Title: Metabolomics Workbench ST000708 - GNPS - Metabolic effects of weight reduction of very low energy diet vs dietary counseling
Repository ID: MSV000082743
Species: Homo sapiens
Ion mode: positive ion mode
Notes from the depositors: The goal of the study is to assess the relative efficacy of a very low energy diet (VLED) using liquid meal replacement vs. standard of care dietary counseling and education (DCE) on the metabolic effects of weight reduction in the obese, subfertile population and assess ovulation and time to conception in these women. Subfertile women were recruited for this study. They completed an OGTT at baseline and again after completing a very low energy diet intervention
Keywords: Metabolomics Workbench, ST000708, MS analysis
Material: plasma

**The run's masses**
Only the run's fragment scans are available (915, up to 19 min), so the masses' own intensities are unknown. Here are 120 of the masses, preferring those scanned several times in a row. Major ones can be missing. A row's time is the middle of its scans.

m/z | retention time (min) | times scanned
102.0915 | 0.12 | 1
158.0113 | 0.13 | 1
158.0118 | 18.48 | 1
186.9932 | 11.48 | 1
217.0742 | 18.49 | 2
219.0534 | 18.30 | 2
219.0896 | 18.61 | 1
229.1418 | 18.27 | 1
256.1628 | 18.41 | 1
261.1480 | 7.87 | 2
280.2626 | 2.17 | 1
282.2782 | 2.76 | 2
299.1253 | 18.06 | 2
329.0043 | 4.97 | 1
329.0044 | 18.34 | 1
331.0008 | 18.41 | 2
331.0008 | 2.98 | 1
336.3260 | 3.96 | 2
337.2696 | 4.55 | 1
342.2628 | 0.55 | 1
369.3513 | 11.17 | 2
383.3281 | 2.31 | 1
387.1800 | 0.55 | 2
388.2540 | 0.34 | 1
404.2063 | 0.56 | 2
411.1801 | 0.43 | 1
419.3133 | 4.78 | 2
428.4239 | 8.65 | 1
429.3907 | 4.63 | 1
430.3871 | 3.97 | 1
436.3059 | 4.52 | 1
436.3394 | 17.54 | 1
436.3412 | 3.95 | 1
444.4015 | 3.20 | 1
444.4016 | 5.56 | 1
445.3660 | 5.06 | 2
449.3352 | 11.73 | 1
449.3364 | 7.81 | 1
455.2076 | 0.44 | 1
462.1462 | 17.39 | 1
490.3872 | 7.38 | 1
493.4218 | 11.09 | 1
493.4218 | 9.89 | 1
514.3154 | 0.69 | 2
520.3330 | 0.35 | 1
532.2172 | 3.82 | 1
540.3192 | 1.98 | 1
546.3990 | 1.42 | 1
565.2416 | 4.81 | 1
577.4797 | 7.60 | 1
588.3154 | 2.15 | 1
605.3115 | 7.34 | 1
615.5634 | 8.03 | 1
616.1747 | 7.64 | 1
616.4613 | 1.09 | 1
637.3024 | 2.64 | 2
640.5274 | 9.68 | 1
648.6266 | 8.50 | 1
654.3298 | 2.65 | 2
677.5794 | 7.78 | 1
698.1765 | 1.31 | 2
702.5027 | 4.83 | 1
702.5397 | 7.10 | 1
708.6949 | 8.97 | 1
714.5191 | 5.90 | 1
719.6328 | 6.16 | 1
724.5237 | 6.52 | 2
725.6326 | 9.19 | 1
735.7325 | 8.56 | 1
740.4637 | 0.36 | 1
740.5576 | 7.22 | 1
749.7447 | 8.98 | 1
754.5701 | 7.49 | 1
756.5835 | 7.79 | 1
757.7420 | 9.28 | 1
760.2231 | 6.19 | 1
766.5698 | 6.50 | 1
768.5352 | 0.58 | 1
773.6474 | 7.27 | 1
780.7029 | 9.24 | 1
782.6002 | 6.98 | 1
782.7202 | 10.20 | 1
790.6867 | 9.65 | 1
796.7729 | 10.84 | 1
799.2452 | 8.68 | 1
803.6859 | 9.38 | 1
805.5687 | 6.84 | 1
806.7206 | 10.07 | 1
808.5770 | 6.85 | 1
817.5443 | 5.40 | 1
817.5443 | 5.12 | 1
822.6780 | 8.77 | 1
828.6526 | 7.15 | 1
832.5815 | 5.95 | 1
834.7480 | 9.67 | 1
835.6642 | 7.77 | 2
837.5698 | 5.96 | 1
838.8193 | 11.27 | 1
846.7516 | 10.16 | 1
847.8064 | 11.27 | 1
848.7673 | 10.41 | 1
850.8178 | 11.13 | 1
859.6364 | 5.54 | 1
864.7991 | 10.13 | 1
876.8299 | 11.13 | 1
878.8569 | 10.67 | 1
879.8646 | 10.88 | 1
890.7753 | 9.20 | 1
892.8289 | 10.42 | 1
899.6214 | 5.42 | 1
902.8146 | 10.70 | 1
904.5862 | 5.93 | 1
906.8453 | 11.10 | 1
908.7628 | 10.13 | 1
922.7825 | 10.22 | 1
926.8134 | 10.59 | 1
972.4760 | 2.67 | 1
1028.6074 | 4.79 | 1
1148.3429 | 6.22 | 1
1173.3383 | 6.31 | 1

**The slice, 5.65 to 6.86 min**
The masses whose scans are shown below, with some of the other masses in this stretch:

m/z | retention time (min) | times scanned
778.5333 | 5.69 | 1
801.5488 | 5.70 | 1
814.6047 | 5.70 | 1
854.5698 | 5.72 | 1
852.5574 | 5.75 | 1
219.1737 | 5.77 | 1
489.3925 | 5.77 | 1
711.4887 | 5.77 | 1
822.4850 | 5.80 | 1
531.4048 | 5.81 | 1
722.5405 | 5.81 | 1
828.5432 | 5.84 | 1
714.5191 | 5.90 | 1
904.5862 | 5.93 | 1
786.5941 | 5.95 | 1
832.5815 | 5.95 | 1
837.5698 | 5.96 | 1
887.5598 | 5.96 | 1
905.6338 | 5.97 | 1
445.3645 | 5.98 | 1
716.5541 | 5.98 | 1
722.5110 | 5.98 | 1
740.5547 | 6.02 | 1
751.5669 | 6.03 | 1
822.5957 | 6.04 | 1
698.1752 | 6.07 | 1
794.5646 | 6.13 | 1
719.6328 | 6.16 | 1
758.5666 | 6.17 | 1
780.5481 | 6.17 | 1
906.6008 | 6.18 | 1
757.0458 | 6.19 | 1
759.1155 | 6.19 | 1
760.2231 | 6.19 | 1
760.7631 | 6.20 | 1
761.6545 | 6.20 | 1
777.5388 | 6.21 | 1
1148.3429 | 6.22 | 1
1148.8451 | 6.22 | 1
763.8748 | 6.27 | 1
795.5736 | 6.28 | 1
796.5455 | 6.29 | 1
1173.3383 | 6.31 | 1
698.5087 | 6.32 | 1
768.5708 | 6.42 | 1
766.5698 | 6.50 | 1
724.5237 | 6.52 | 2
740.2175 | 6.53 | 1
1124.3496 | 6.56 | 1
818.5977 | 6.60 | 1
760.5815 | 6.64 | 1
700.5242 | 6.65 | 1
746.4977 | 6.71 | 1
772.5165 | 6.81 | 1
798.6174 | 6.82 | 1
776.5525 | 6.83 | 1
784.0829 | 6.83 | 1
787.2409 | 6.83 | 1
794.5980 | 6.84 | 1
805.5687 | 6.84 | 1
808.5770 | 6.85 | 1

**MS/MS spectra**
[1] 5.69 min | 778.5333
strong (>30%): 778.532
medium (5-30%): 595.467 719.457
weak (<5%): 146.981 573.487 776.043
Ion formula probably C42H78NNaO8P+. (p = 0.51)

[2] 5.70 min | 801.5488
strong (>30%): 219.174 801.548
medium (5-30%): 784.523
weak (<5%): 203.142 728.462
Precursor loses NH3 to 784.523. [M+NH4]+ of C48H69N3O6; best candidate, uncertain: Irganox 3114, CC(C)(C)c1cc(Cn2c(=O)n(Cc3cc(C(C)(C)C)c(O)c(C(C)(C)C)c3)c(=O)n(Cc3cc(C(C)(C)C)c(O)c(C(C)(C)C)c3)c2=O)cc(C(C)(C)C)c1O. (p = 0.66). Class: Benzene and substituted derivatives.
Ranked candidates for C48H69N3O6 [M+NH4]+: Irganox 3114, CC(C)(C)c1cc(Cn2c(=O)n(Cc3cc(C(C)(C)C)c(O)c(C(C)(C)C)c3)c(=O)n(Cc3cc(C(C)(C)C)c(O)c(C(C)(C)C)c3)c2=O)cc(C(C)(C)C)c1O 0.66 | something else 0.34

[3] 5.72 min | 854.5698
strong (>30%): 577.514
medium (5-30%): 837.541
Ion formula probably C50H81NO8P+. A better scan would help confirm this.

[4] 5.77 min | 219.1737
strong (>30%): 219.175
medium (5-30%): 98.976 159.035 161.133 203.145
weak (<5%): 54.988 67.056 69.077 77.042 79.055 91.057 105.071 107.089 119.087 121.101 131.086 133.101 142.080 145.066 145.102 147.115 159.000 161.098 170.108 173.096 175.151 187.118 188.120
Ion formula C15H23O+; adduct and structure open. A better scan would help confirm this.

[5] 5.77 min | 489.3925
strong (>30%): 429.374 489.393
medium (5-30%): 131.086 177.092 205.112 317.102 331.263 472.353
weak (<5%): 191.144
Ion formula C31H53O4+; adduct and structure open. (p = 0.98)

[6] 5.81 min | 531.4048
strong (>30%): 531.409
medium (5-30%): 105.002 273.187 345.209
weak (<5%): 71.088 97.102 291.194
Ion C30H59O5S+, likely [M+H]+ of C30H58O5S; structure open. (p = 0.92). Class: Carboxylic acids and derivatives.
Ranked candidates for C30H58O5S [M+H]+: CCCCCCCCCCCCOC(=O)CCSCCC(=O)OCCCCCCCCCCCCO (in silico) 0.14 | Didodecyl 3,3'-sulphinylbispropionate, CCCCCCCCCCCCOC(=O)CC[S+]([O-])CCC(=O)OCCCCCCCCCCCC 0.13 | CCCCCCCCCCCCOC(=O)CCSCCC(=O)OCCCCCCC(O)CCCCC 0.08 | something else 0.65

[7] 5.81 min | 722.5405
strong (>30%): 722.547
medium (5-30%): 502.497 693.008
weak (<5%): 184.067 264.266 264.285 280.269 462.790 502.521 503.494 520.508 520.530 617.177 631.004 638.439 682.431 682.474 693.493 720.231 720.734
Ion formula probably C40H78NNaO6P+. Another ion of the same compound would help confirm this.

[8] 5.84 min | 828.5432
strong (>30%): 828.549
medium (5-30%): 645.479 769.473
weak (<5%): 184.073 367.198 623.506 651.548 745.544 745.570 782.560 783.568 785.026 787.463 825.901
Precursor loses C3H9N to 769.473. Ion C46H80NNaO8P+, likely [M+Na]+ of C46H80NO8P; structure open. (p = 0.90) Class: Glycerophospholipids.

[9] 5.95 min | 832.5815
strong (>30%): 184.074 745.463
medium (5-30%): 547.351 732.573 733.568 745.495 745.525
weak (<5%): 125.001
phosphatidylcholine; PC 40:7; C48H82NO8P; [M+H]+.

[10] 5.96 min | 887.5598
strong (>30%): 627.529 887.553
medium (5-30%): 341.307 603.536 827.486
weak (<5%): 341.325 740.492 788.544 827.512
Ion formula probably C47H84O13P+.

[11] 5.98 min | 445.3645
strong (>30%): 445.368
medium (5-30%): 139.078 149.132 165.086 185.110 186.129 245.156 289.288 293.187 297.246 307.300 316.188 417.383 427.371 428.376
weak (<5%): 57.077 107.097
Ion formula C29H49O3+; adduct and structure open. A better scan would help confirm this.

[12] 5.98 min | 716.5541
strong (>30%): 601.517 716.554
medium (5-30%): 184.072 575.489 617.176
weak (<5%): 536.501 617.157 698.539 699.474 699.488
Candidate ion formulas, none certain: C40H79NO7P+, score 0.61. If right, neutral C40H78NO7P, [M+H]+.

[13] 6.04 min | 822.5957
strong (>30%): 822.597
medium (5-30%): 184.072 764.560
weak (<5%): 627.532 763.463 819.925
Ion formula probably C47H85NO8P+. A better scan would help confirm this. (p = 0.71)

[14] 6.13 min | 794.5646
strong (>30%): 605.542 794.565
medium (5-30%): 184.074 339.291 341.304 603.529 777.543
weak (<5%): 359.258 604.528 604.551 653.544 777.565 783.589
Precursor loses NH3 to 777.543. Ion formula probably C45H81NO8P+. (p = 0.68)

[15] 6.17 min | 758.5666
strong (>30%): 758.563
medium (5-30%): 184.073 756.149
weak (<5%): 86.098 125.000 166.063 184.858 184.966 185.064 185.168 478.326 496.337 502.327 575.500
PC 34:2, C42H80NO8P, [M+H]+; phosphatidylcholine by its class-specific fragments. Only the total of carbons and double bonds is known.

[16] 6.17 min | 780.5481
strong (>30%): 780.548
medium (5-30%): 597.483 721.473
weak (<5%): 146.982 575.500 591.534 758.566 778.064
Elutes with scan 15, and the two masses fit one molecule, C42H80NO8P, as [M+H]+ there and [M+Na]+ here. So this ion is probably C42H80NNaO8P+.

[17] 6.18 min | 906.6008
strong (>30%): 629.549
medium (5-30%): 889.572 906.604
A weak lead: PI 38:3, C47H85O13P, [M+NH4]+. (p = 0.50)

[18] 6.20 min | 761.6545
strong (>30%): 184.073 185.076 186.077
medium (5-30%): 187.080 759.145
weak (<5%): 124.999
Lipid: SM 38:0;O2 (C43H89N2O6P, [M+H]+). Only the total of carbons and double bonds is known.

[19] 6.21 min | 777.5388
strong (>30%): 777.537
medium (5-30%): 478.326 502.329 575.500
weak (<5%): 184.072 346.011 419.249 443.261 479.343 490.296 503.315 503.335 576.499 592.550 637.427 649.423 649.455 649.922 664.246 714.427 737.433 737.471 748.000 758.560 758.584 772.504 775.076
Ion formula probably C40H78N2O10P+. A better scan would help confirm this. (p = 0.68)

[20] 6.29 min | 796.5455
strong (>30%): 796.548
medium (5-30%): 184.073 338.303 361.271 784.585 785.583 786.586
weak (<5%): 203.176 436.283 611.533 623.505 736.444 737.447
Ion formula C44H79NO9P+; adduct and structure open.

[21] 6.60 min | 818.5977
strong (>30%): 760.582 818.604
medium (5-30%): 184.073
Ion formula probably C48H85NO7P+. A better scan would help confirm this.

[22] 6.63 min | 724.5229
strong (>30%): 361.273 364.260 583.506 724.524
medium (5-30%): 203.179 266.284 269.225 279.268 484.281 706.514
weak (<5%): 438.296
Precursor loses C2H8NO4P to 583.506. A weak lead: PE O-36:5, C41H74NO7P, [M+H]+. (p = 0.59)

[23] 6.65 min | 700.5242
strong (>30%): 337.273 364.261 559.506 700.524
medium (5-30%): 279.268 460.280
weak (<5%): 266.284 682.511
Precursor loses C2H8NO4P to 559.506. A weak lead: PE O-34:3, C39H74NO7P, [M+H]+. (p = 0.58)

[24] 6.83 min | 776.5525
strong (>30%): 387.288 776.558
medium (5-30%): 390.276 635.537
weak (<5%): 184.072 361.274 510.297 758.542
Ion C45H79NO7P+, likely [M+H]+ of C45H78NO7P; structure open. (p = 0.99) Class: Glycerophospholipids.

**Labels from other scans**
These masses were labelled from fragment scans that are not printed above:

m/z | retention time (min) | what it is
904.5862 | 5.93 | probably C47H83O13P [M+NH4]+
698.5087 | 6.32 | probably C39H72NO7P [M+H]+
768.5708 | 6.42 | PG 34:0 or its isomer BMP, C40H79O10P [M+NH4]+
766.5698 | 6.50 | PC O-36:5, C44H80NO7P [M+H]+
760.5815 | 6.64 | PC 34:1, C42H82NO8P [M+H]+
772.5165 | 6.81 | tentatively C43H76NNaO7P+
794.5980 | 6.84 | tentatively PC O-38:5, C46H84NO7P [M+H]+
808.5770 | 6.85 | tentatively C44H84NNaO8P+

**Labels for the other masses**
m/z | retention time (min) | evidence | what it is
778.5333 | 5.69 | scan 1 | tentatively C42H78NNaO8P+
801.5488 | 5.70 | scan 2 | tentatively Irganox 3114, C48H69N3O6 [M+NH4]+, usually a lab contaminant
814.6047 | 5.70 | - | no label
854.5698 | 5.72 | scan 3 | tentatively C50H81NO8P+
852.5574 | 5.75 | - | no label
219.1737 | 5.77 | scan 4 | probably C15H23O+
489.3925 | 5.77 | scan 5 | C31H53O4+
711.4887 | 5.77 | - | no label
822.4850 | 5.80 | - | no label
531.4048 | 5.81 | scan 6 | probably C30H58O5S [M+H]+
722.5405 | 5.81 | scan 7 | tentatively C40H78NNaO6P+
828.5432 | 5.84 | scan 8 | probably C46H80NO8P [M+Na]+
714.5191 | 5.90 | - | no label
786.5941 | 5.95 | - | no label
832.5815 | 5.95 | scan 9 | PC 40:7, C48H82NO8P [M+H]+
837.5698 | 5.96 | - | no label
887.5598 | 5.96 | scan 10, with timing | probably [M+H]+ of the molecule that gives 904.5862 (C47H83O13P)
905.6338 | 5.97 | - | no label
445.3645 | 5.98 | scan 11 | probably C29H49O3+
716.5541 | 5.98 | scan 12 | no label
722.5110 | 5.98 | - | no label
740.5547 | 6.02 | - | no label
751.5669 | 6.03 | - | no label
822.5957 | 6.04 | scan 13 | tentatively C47H85NO8P+
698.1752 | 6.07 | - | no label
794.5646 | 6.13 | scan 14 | tentatively C45H81NO8P+
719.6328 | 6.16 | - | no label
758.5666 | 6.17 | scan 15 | PC 34:2, C42H80NO8P [M+H]+
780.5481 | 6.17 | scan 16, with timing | probably [M+Na]+ of the molecule that gives 758.5666 (PC 34:2)
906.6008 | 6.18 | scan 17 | tentatively PI 38:3, C47H85O13P [M+NH4]+
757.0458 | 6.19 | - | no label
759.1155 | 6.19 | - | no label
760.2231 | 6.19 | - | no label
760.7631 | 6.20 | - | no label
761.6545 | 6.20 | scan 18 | SM 38:0;O2, C43H89N2O6P [M+H]+
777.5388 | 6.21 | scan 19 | tentatively C40H78N2O10P+
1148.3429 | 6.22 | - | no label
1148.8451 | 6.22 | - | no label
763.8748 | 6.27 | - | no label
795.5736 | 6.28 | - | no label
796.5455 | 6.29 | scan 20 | probably C44H79NO9P+
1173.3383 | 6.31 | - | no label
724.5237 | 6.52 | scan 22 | tentatively PE O-36:5, C41H74NO7P [M+H]+
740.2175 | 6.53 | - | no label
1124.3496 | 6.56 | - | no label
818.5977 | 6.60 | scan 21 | tentatively C48H85NO7P+
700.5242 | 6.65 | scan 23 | tentatively PE O-34:3, C39H74NO7P [M+H]+
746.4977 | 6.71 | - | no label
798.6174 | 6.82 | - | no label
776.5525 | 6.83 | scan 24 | probably C45H78NO7P [M+H]+
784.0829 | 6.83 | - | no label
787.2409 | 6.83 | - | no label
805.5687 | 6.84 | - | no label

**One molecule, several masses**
- At 5.93 min, 2 masses probably come from one molecule, C47H83O13P: 904.5862 [M+NH4]+ and 887.5598 [M+H]+.
- At 6.17 min, 2 masses probably come from one molecule, PC 34:2 (C42H80NO8P): 758.5666 [M+H]+ and 780.5481 [M+Na]+.